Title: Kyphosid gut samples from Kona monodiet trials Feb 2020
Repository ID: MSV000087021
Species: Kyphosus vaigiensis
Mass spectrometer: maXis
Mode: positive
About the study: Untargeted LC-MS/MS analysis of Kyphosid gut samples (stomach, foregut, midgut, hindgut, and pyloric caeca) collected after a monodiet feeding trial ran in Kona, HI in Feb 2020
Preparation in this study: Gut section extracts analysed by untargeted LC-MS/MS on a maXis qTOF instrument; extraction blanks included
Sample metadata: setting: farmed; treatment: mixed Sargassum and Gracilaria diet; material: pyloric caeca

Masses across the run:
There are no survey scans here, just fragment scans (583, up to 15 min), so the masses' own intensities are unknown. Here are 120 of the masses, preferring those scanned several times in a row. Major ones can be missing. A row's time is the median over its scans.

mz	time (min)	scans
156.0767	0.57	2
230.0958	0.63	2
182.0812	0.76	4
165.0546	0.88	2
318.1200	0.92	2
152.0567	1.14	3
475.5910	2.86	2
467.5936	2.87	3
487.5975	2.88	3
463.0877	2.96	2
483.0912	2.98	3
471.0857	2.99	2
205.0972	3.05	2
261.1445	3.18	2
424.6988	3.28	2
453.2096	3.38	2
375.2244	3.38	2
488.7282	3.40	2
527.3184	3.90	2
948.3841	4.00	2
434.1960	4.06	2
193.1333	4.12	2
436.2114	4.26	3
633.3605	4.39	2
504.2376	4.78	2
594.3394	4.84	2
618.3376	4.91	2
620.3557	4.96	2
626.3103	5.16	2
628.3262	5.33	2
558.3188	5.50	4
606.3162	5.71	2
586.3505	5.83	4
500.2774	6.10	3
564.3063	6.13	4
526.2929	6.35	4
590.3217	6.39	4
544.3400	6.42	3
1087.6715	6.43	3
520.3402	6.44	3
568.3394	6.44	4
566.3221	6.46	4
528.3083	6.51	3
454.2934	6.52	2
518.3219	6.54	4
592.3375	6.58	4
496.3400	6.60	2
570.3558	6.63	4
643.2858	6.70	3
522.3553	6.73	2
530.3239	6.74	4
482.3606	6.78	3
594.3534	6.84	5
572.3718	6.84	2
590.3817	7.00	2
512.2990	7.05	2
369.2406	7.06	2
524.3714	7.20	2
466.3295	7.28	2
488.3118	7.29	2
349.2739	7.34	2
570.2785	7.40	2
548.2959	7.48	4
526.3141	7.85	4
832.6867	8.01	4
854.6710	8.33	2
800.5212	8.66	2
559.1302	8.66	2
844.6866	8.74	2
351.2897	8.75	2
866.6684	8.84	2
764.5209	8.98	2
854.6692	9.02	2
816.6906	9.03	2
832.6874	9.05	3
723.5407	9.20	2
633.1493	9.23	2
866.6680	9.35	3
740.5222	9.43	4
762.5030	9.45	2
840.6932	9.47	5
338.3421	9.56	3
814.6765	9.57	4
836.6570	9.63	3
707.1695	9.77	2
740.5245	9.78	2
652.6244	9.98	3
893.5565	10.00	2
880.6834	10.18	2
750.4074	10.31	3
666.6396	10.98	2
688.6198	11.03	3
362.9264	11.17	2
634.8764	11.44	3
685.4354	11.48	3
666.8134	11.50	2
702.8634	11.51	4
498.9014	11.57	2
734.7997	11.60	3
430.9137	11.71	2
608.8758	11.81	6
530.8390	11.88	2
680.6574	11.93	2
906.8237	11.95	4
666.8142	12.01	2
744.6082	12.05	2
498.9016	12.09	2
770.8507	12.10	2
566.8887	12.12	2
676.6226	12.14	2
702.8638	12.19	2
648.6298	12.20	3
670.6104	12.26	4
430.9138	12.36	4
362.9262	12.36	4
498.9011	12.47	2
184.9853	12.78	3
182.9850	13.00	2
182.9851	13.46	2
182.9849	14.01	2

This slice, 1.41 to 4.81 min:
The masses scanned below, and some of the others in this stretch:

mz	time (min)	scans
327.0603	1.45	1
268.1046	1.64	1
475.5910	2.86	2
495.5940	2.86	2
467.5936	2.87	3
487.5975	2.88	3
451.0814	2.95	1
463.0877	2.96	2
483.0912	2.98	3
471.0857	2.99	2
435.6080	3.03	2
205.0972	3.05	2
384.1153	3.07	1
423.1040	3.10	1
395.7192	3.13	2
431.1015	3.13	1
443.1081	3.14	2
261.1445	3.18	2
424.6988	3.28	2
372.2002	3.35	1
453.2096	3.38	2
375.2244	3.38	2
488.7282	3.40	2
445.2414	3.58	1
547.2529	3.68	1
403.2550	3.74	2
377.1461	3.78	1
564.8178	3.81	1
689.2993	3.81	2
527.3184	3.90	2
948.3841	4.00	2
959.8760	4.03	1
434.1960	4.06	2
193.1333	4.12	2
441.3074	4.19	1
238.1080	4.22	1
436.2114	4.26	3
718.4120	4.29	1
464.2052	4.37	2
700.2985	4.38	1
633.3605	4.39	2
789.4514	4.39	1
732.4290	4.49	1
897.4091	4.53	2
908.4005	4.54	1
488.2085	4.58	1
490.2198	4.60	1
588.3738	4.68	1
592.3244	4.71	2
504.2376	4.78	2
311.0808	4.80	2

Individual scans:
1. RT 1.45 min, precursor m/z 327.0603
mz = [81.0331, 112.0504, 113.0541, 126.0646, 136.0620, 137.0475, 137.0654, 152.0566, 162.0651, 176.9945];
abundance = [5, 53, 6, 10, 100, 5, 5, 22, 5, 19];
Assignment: Low-mass fragments fit 136.0620 C5H6N5+, 112.0504 C4H6N3O+. Possible markers: 136.0620 (protonated adenine). Formula: undetermined. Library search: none.

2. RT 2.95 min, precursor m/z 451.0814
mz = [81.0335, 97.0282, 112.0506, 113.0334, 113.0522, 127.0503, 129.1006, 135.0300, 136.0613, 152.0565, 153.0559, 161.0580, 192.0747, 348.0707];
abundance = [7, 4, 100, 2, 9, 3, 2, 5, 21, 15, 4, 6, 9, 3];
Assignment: Low-mass fragments fit 112.0506 C4H6N3O+, 81.0335 C5H5O+. Formula: undetermined. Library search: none.

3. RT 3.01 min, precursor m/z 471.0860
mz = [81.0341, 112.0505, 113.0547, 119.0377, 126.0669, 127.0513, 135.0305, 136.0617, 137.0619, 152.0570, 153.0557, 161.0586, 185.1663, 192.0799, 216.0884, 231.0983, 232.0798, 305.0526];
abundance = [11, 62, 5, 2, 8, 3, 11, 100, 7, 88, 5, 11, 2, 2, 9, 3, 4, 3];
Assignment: Low-mass fragments fit 136.0617 C5H6N5+, 135.0305 C5H3N4O+, 112.0505 C4H6N3O+, 81.0341 C5H5O+. Possible markers: 136.0617 (protonated adenine). Formula: undetermined. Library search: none.

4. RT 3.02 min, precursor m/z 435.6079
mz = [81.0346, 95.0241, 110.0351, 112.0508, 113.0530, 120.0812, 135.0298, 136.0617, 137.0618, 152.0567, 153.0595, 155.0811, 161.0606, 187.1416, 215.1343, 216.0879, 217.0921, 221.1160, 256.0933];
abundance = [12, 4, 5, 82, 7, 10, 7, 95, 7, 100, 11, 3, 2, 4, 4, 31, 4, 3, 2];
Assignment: Low-mass fragments fit 136.0617 C5H6N5+, 135.0298 C5H3N4O+, 120.0812 C8H10N+, 112.0508 C4H6N3O+. Possible markers: 136.0617 (protonated adenine). Formula: undetermined. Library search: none.

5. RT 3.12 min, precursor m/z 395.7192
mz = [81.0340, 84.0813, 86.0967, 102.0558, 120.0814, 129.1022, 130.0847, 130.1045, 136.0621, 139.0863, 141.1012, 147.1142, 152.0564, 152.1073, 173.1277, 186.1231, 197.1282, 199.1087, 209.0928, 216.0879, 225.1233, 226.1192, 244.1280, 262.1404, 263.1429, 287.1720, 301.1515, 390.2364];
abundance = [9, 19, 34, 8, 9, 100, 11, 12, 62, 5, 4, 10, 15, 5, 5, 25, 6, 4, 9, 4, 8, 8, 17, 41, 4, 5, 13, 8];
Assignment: Low-mass fragments fit 139.0863 C7H11N2O+, 136.0621 C5H6N5+, 129.1022 C6H13N2O+, 120.0814 C8H10N+, 86.0967 C5H12N+, 84.0813 C5H10N+, 81.0340 C5H5O+. Possible markers: 136.0621 (protonated adenine), 86.0967 (leucine or isoleucine immonium), 84.0813 (lysine or pipecolate immonium). Formula: undetermined. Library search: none.

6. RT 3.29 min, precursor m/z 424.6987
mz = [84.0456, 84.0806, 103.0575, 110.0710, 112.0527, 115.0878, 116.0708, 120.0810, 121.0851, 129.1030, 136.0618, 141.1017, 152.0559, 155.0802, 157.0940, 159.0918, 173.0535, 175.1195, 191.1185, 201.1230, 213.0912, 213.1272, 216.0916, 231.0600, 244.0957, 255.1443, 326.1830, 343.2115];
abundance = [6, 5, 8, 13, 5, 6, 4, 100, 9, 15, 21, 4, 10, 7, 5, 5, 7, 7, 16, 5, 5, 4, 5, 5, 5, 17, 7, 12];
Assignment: Low-mass fragments fit 136.0618 C5H6N5+, 120.0810 C8H10N+, 110.0710 C5H8N3+. Possible markers: 136.0618 (protonated adenine), 120.0810 (phenylalanine immonium). Formula: undetermined. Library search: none.

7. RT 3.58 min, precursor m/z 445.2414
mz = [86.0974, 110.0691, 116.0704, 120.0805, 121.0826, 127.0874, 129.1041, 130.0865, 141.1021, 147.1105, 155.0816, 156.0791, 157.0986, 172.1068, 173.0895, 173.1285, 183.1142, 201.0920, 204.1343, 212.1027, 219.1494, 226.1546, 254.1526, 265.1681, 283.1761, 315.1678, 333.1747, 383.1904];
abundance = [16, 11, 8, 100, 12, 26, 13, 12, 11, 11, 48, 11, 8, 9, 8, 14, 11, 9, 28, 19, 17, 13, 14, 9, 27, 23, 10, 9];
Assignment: Low-mass fragments fit 173.1285 C8H17N2O2+, 155.0816 C7H11N2O2+, 141.1021 C7H13N2O+, 130.0865 C6H12NO2+, 120.0805 C8H10N+, 116.0704 C5H10NO2+. Possible markers: 120.0805 (phenylalanine immonium). Formula: undetermined. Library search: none.

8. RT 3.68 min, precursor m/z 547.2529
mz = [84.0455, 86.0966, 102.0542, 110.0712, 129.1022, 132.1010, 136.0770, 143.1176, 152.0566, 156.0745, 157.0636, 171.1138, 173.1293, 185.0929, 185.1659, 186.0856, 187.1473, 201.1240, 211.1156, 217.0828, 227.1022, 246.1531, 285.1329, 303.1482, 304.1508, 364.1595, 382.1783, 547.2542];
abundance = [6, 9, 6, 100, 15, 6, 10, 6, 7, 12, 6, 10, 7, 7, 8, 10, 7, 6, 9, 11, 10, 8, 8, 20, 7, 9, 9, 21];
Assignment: Best ion formula, uncertain: C25H35N6O8+. A better scan would help confirm this. Estimated probability 0.61.
Peak formulas, by exact mass:
- m/z 86.0966 C5H12N+
- m/z 102.0542 C4H8NO2+
- m/z 110.0712 C5H8N3+
- m/z 129.1022 C6H13N2O+
- m/z 143.1176 C7H15N2O+
- m/z 152.0566 C5H6N5O+
- m/z 171.1138 C8H15N2O2+
- m/z 173.1293 C8H17N2O2+
- m/z 185.0929 C8H13N2O3+
- m/z 185.1659 C10H21N2O+
- m/z 201.1240 C9H17N2O3+
- m/z 227.1022 C10H15N2O4+
- m/z 285.1329 C14H21O6+
- m/z 303.1482 C18H17N5+•
- m/z 547.2542 C25H35N6O8+ precursor

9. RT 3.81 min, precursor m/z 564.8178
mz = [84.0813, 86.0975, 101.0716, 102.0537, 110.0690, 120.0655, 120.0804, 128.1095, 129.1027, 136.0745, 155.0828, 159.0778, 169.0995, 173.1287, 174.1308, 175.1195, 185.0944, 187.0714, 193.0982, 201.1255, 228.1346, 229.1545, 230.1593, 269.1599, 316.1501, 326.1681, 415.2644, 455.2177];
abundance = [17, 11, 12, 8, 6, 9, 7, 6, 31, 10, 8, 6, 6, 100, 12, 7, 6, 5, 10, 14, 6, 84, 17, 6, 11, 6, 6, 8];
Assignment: Low-mass fragments fit 173.1287 C8H17N2O2+, 129.1027 C6H13N2O+, 120.0804 C8H10N+, 120.0655 C4H10NO3+, 101.0716 C4H9N2O+, 84.0813 C5H10N+. Possible markers: 84.0813 (lysine or pipecolate immonium). Formula: undetermined. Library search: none.

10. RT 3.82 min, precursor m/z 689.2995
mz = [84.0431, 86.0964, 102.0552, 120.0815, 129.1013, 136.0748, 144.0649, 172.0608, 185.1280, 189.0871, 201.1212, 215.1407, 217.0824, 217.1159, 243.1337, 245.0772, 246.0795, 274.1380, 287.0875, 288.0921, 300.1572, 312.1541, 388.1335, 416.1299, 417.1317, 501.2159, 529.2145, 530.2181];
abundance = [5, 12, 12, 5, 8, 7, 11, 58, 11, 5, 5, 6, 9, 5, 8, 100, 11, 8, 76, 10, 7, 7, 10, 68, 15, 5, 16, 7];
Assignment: Ion C28H45N6O14+, likely [M+H]+ of C28H44N6O14; structure open. Estimated probability 0.79.
Peak formulas, by exact mass:
- m/z 86.0964 C5H12N+
- m/z 102.0552 C4H8NO2+
- m/z 120.0815 C8H10N+
- m/z 144.0649 C6H10NO3+
- m/z 172.0608 C7H10NO4+
- m/z 185.1280 C9H17N2O2+
- m/z 189.0871 C7H13N2O4+
- m/z 217.0824 C8H13N2O5+
- m/z 243.1337 C11H19N2O4+
- m/z 245.0772 C9H13N2O6+
- m/z 287.0875 C11H15N2O7+
- m/z 416.1299 C16H22N3O10+
- m/z 501.2159 C16H33N6O12+
- m/z 529.2145 C22H33N4O11+

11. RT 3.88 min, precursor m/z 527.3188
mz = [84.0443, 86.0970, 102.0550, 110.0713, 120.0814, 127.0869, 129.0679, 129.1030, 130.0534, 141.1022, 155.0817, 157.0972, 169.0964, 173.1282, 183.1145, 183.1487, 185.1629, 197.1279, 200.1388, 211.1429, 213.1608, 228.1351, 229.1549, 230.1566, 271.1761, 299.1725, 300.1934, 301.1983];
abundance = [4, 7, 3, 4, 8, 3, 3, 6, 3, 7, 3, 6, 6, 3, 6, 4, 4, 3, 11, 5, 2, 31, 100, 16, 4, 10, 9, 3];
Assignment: Ion C24H43N6O7+, likely [M+H]+ of C24H42N6O7; structure open. Estimated probability 0.81.
Peak formulas, by exact mass:
- m/z 86.0970 C5H12N+
- m/z 120.0814 C8H10N+
- m/z 129.1030 C6H13N2O+
- m/z 141.1022 C7H13N2O+
- m/z 157.0972 C7H13N2O2+
- m/z 169.0964 C8H13N2O2+
- m/z 200.1388 C9H18N3O2+
- m/z 228.1351 C10H18N3O3+
- m/z 229.1549 C11H21N2O3+
- m/z 271.1761 C12H23N4O3+
- m/z 299.1725 C13H23N4O4+

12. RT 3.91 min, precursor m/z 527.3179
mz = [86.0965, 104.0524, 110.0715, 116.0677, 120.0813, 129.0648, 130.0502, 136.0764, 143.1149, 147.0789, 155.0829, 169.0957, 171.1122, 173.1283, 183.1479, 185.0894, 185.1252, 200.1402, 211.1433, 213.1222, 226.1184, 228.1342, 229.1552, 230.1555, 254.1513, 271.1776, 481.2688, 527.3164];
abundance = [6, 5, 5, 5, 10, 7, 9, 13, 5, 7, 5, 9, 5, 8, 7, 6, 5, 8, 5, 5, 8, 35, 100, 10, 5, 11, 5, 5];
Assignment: Ion C24H43N6O7+, likely [M+H]+ of C24H42N6O7; structure open. Estimated probability 0.79.
Peak formulas, by exact mass:
- m/z 86.0965 C5H12N+
- m/z 110.0715 C5H8N3+
- m/z 120.0813 C8H10N+
- m/z 130.0502 C5H8NO3+
- m/z 136.0764 C8H10NO+
- m/z 171.1122 C8H15N2O2+
- m/z 173.1283 C8H17N2O2+
- m/z 200.1402 C9H18N3O2+
- m/z 226.1184 C10H16N3O3+
- m/z 228.1342 C10H18N3O3+
- m/z 229.1552 C11H21N2O3+
- m/z 271.1776 C12H23N4O3+
- m/z 527.3164 C24H43N6O7+ precursor

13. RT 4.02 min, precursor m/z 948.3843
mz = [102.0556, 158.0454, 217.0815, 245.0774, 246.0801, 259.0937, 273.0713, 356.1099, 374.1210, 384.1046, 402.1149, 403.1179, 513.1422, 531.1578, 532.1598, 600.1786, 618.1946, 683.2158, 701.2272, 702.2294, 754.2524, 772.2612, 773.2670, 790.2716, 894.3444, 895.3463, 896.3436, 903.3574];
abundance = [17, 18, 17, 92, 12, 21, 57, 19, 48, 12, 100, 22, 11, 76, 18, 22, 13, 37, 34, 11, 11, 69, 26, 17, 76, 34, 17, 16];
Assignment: Low-mass fragments fit 158.0454 C6H8NO4+, 102.0556 C4H8NO2+. Formula: undetermined. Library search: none.

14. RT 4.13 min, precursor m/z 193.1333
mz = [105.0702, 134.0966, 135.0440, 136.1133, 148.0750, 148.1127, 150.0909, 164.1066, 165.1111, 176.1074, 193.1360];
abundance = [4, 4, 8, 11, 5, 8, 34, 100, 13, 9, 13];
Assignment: Ion C11H17N2O+, likely [M+H]+ of C11H16N2O; structure open. Estimated probability 0.92.
Peak formulas, by exact mass:
- m/z 105.0702 C8H9+ (loss of C3H8N2O)
- m/z 148.0750 C9H10NO+ (loss of C2H7N)
- m/z 148.1127 C10H14N+ (loss of CH3NO)
- m/z 150.0909 C9H12NO+ (loss of C2H5N)
- m/z 164.1066 C10H14NO+ (loss of CH3N)
- m/z 176.1074 C11H14NO+ (loss of NH3)

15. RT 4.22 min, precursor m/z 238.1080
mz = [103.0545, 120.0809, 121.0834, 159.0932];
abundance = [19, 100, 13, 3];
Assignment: C12H15NO4, seen as [M+H]+; assigned to N-lactoyl-phenylalanine, CC(O)C(=O)NC(Cc1ccccc1)C(=O)O. Estimated probability 0.93. Likely class: Carboxylic acids and derivatives.
Ranked candidates for C12H15NO4 [M+H]+:
- 0.93 N-lactoyl-phenylalanine, CC(O)C(=O)NC(Cc1ccccc1)C(=O)O
- 0.07 something else
Peak formulas, by exact mass:
- m/z 103.0545 C8H7+
- m/z 120.0809 C8H10N+ phenylalanine immonium

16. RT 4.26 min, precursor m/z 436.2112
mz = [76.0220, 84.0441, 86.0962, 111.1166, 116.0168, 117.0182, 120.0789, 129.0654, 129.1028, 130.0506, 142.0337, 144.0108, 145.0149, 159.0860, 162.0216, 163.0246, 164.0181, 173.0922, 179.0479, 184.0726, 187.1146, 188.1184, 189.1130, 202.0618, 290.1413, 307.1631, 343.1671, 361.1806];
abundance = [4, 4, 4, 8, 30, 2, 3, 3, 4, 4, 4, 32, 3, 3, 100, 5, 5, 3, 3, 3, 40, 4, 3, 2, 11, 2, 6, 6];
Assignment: Ion C18H34N3O7S+, likely [M+H]+ of C18H33N3O7S; structure open. Estimated probability 0.98.
Ranked candidates for C18H33N3O7S [M+H]+:
- 0.15 NC(CCC(=O)NC(CSCCCCCCCCO)C(=O)NCC(=O)O)C(=O)O (in silico)
- 0.03 CCCCCC(CCO)SCC(NC(=O)CCC(N)C(=O)O)C(=O)NCC(=O)O (in silico)
- 0.82 something else
Peak formulas, by exact mass:
- m/z 86.0962 C5H12N+
- m/z 111.1166 C8H15+
- m/z 116.0168 C4H6NOS+
- m/z 129.1028 C6H13N2O+
- m/z 130.0506 C5H8NO3+
- m/z 144.0108 C5H6NO2S+
- m/z 162.0216 C5H8NO3S+
- m/z 187.1146 C10H19OS+
- m/z 361.1806 C16H29N2O5S+ (loss of C2H5NO2)

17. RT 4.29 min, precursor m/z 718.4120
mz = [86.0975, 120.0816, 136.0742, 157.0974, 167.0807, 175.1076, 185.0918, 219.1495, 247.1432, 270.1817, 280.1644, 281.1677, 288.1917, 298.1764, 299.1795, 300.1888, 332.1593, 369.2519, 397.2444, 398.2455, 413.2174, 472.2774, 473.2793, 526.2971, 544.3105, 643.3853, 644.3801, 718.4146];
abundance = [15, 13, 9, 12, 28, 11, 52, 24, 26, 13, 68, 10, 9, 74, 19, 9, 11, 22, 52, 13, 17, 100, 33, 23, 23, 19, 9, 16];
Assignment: Ion C35H56N7O9+, likely [M+H]+ of C35H55N7O9; structure open. Estimated probability 0.95. Likely class: Polypeptides.
Ranked candidates for C35H55N7O9 [M+H]+:
- 0.14 CC(C)CC(NC(=O)C(CO)NC(=O)C1CCCN1C(=O)C(Cc1ccccc1)NC(=O)C(N)C(C)C)C(=O)NC(C(=O)NCC(=O)O)C(C)C (in silico)
- 0.86 something else
Peak formulas, by exact mass:
- m/z 120.0816 C8H10N+
- m/z 157.0974 C7H13N2O2+
- m/z 175.1076 C7H15N2O3+
- m/z 185.0918 C8H13N2O3+
- m/z 219.1495 C13H19N2O+
- m/z 247.1432 C12H17N5O+•
- m/z 270.1817 C13H24N3O3+
- m/z 280.1644 C12H20N6O2+•
- m/z 288.1917 C13H26N3O4+
- m/z 298.1764 C14H24N3O4+
- m/z 300.1888 C9H26N5O6+
- m/z 332.1593 C15H20N6O3+•
- m/z 472.2774 C21H38N5O7+
- m/z 544.3105 C23H42N7O8+
- m/z 718.4146 C35H56N7O9+ precursor

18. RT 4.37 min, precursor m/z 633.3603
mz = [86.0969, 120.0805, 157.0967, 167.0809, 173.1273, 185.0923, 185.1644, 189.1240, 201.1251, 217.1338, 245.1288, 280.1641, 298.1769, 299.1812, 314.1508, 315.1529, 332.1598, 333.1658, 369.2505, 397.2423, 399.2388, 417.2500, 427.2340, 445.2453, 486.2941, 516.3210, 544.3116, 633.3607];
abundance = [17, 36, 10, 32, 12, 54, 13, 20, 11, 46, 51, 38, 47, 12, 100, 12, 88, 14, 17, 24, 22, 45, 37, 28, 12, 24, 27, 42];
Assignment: Ion C31H49N6O8+, likely [M+H]+ of C31H48N6O8; structure open. Estimated probability 0.99. Likely class: Polypeptides.
Peak formulas, by exact mass:
- m/z 86.0969 C5H12N+
- m/z 120.0805 C8H10N+
- m/z 157.0967 C7H13N2O2+
- m/z 167.0809 C8H11N2O2+
- m/z 185.0923 C8H13N2O3+
- m/z 185.1644 C10H21N2O+
- m/z 189.1240 C8H17N2O3+
- m/z 217.1338 C13H17N2O+
- m/z 245.1288 C14H17N2O2+
- m/z 298.1769 C14H24N3O4+
- m/z 314.1508 C17H20N3O3+
- m/z 369.2505 C18H33N4O4+
- m/z 445.2453 C23H33N4O5+
- m/z 633.3607 C31H49N6O8+ precursor

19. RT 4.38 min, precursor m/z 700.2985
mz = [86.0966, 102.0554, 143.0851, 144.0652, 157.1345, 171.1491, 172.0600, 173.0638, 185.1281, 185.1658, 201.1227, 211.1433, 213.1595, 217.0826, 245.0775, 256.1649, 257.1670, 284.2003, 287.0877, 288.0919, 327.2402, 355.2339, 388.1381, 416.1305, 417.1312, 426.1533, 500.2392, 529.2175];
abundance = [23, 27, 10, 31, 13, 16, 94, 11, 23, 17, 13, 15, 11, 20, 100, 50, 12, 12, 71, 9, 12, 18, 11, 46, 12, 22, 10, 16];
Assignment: C34H42F3N7O4P+ fits the precursor's mass; [M+H]+ of C34H41F3N7O4P. Structure not assigned.
Peak formulas, by exact mass:
- m/z 86.0966 C5H12N+
- m/z 157.1345 C8H17N2O+
- m/z 171.1491 C9H19N2O+
- m/z 185.1658 C10H21N2O+

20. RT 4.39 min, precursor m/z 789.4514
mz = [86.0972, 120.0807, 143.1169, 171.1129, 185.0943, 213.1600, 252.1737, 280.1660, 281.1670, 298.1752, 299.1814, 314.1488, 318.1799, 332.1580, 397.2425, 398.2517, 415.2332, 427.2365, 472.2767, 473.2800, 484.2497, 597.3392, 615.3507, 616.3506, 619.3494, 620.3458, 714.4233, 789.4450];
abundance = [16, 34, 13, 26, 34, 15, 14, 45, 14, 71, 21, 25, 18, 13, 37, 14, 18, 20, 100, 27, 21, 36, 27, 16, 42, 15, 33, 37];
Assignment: Ion C38H61N8O10+, likely [M+H]+ of C38H60N8O10; structure open. Estimated probability 0.95. Likely class: Polypeptides.
Peak formulas, by exact mass:
- m/z 86.0972 C5H12N+
- m/z 120.0807 C8H10N+
- m/z 171.1129 C8H15N2O2+
- m/z 185.0943 C11H11N3+•
- m/z 213.1600 C11H21N2O2+
- m/z 280.1660 C14H22N3O3+
- m/z 298.1752 C12H22N6O3+•
- m/z 314.1488 C15H18N6O2+•
- m/z 332.1580 C14H24N2O7+•
- m/z 398.2517 C17H32N7O4+
- m/z 427.2365 C24H27N8+
- m/z 472.2767 C21H38N5O7+
- m/z 615.3507 C31H47N6O7+
- m/z 789.4450 C38H61N8O10+ precursor

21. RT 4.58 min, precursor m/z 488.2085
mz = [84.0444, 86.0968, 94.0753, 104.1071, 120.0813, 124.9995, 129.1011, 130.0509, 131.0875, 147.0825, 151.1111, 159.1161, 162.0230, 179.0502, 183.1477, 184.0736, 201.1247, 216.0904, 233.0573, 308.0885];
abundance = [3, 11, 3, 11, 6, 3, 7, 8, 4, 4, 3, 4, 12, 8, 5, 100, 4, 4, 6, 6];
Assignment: Low-mass fragments fit 120.0813 C8H10N+, 104.1071 C5H14NO+, 86.0968 C5H12N+. Formula: undetermined. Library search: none.

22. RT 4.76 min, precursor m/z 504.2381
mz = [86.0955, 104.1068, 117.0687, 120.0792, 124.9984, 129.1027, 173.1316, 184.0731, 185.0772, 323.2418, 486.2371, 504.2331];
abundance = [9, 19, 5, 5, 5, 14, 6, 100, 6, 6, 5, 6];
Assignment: Low-mass fragments fit 129.1027 C6H13N2O+, 104.1068 C5H14NO+. Possible markers: 104.1068 (choline). Formula: undetermined. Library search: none.

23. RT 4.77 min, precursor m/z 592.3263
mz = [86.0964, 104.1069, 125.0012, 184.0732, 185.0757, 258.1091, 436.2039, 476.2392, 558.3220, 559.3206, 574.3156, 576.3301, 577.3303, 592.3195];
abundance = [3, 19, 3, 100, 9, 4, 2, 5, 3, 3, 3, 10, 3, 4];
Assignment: Best ion formula, uncertain: C28H51NO10P+. A better scan would help confirm this. Estimated probability 0.64.
Ranked candidates for C28H50NO10P [M+H]+:
- 0.16 2-(prostaglandin H2)-glycero-3-phosphocholine, CCCCCC(O)C=CC1C2CC(OO2)C1CC=CCCCC(=O)OC(CO)COP(=O)([O-])OCC[N+](C)(C)C
- 0.15 2-(prostaglandin E2)-glycero-3-phosphocholine, CCCCCC(O)C=CC1C(O)CC(=O)C1CC=CCCCC(=O)OC(CO)COP(=O)([O-])OCC[N+](C)(C)C
- 0.69 something else
Peak formulas, by exact mass:
- m/z 104.1069 C5H14NO+
- m/z 184.0732 C5H15NO4P+
- m/z 592.3195 C28H51NO10P+ precursor

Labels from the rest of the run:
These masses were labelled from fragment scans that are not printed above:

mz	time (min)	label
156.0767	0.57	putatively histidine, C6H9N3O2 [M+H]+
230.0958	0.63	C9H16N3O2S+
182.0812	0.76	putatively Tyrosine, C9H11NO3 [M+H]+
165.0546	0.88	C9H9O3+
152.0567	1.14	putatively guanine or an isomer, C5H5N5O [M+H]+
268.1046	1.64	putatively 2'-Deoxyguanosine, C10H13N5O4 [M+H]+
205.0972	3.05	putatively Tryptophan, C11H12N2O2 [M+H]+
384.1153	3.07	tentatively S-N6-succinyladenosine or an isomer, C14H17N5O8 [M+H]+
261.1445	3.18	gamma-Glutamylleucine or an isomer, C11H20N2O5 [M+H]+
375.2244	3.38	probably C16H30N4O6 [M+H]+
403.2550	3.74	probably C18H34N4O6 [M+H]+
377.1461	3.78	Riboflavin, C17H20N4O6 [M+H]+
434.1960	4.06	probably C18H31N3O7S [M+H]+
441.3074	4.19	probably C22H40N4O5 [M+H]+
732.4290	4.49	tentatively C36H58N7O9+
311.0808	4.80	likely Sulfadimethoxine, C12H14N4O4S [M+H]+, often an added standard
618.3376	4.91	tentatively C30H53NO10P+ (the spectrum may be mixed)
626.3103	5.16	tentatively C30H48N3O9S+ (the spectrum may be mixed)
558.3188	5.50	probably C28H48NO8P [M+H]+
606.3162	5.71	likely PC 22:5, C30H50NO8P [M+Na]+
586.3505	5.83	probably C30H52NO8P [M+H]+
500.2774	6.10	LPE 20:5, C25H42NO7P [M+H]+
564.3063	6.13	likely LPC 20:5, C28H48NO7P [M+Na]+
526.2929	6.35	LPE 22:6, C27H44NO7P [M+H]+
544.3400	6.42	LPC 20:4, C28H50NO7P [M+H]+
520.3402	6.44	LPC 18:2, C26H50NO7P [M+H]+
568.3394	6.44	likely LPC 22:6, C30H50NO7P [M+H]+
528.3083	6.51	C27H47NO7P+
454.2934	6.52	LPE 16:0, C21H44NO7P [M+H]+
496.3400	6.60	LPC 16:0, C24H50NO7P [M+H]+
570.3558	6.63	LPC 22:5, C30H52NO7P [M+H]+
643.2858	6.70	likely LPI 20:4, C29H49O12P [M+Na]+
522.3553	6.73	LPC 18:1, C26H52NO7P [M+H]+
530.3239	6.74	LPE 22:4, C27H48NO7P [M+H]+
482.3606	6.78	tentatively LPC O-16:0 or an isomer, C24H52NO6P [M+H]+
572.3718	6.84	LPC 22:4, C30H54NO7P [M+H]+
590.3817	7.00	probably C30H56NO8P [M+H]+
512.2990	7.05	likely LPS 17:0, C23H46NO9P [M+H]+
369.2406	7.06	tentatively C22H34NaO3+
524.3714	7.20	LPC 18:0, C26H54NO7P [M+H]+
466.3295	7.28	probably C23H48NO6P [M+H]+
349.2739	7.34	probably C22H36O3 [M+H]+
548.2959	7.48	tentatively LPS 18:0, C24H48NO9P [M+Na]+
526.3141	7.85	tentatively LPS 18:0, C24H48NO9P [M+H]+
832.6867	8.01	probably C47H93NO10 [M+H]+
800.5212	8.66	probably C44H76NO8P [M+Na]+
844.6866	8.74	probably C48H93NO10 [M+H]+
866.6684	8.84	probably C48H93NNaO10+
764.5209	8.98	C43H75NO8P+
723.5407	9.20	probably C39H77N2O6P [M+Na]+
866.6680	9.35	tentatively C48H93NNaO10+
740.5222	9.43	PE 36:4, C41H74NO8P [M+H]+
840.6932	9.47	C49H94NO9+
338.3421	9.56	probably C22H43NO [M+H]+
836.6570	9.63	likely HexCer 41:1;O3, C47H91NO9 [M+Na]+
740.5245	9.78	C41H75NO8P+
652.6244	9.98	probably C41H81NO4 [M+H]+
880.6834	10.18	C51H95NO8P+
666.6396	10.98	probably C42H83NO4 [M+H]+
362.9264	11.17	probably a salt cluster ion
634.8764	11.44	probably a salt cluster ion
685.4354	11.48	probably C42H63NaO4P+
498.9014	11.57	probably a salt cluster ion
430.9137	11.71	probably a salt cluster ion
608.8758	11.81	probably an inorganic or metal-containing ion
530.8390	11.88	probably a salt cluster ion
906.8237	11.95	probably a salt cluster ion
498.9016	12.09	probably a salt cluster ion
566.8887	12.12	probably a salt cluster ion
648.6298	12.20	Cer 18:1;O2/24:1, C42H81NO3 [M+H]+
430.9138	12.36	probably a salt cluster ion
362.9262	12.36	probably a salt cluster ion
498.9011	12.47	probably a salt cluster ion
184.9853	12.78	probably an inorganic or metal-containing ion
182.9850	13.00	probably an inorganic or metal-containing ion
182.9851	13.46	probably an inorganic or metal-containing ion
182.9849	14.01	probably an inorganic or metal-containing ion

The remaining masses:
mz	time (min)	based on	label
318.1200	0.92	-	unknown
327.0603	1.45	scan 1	unknown
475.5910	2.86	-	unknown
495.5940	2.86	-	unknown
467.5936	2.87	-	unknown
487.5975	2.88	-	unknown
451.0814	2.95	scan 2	unknown
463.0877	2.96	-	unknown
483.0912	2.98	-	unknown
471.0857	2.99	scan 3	unknown
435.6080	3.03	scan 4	unknown
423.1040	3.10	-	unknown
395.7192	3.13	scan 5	unknown
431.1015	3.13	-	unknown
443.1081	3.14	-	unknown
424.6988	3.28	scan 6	unknown
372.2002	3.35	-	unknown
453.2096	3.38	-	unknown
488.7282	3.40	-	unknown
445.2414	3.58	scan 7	unknown
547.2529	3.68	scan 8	tentatively C25H35N6O8+
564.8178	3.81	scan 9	unknown
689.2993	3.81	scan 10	probably C28H44N6O14 [M+H]+
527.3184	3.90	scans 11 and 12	probably C24H42N6O7 [M+H]+
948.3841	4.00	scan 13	unknown
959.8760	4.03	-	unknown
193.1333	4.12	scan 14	probably C11H16N2O [M+H]+
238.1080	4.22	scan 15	N-lactoyl-phenylalanine, C12H15NO4 [M+H]+
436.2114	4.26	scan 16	probably C18H33N3O7S [M+H]+
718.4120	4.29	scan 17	probably C35H55N7O9 [M+H]+
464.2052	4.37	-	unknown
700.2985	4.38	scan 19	probably C34H41F3N7O4P [M+H]+
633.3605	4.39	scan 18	probably C31H48N6O8 [M+H]+
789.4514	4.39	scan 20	probably C38H60N8O10 [M+H]+
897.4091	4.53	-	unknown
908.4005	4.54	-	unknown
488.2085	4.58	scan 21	unknown
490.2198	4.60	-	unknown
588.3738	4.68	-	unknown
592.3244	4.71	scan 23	tentatively C28H51NO10P+
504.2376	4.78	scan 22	unknown
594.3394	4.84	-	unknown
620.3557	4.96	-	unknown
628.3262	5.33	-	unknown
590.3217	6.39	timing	probably [M+Na]+ of the molecule that gives 568.3394 (likely LPC 22:6)
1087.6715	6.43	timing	probably [2M+H]+ of the molecule that gives 544.3400 (LPC 20:4)
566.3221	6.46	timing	probably [M+Na]+ of the molecule that gives 544.3400 (LPC 20:4)
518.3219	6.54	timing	probably [M+Na]+ of the molecule that gives 496.3400 (LPC 16:0)
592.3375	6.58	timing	probably [M+Na]+ of the molecule that gives 570.3558 (LPC 22:5)
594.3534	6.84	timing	probably [M+Na]+ of the molecule that gives 572.3718 (LPC 22:4)
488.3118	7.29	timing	probably [M+Na]+ of the molecule that gives 466.3295 (C23H48NO6P)
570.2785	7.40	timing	probably [M+2Na-H]+ of the molecule that gives 548.2959 (tentatively LPS 18:0)
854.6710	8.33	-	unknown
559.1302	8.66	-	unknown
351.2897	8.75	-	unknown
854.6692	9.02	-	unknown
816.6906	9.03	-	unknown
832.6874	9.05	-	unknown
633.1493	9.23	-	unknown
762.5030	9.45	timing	probably [M+Na]+ of the molecule that gives 740.5222 (PE 36:4)
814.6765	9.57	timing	probably [M+H]+ of the molecule that gives 836.6570 (likely HexCer 41:1;O3)
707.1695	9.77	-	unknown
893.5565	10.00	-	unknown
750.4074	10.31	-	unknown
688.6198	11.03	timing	probably [M+Na]+ of the molecule that gives 666.6396 (C42H83NO4)
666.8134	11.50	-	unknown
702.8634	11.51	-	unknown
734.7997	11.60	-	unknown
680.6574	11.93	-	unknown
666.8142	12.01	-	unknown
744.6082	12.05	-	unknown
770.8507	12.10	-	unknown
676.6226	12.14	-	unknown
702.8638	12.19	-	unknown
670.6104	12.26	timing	probably [M+Na]+ of the molecule that gives 648.6298 (Cer 18:1;O2/24:1)

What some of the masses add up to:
- At 6.42 min, 3 masses probably come from one molecule, LPC 20:4 (C28H50NO7P): 544.3400 [M+H]+, 566.3221 [M+Na]+ and 1087.6715 [2M+H]+.
- At 6.44 min, 2 masses probably come from one molecule, likely LPC 22:6 (C30H50NO7P): 568.3394 [M+H]+ and 590.3217 [M+Na]+.
- At 6.60 min, 2 masses probably come from one molecule, LPC 16:0 (C24H50NO7P): 496.3400 [M+H]+ and 518.3219 [M+Na]+.
- At 6.63 min, 2 masses probably come from one molecule, LPC 22:5 (C30H52NO7P): 570.3558 [M+H]+ and 592.3375 [M+Na]+.
- At 6.84 min, 2 masses probably come from one molecule, LPC 22:4 (C30H54NO7P): 572.3718 [M+H]+ and 594.3534 [M+Na]+.
- At 7.28 min, 2 masses probably come from one molecule, C23H48NO6P: 466.3295 [M+H]+ and 488.3118 [M+Na]+.
- At 7.48 min, 2 masses probably come from one molecule, tentatively LPS 18:0 (C24H48NO9P): 548.2959 [M+Na]+ and 570.2785 [M+2Na-H]+.
- At 9.43 min, 2 masses probably come from one molecule, PE 36:4 (C41H74NO8P): 740.5222 [M+H]+ and 762.5030 [M+Na]+.
- At 9.63 min, 2 masses probably come from one molecule, likely HexCer 41:1;O3 (C47H91NO9): 836.6570 [M+Na]+ and 814.6765 [M+H]+.
- At 10.98 min, 2 masses probably come from one molecule, C42H83NO4: 666.6396 [M+H]+ and 688.6198 [M+Na]+.
- At 12.20 min, 2 masses probably come from one molecule, Cer 18:1;O2/24:1 (C42H81NO3): 648.6298 [M+H]+ and 670.6104 [M+Na]+.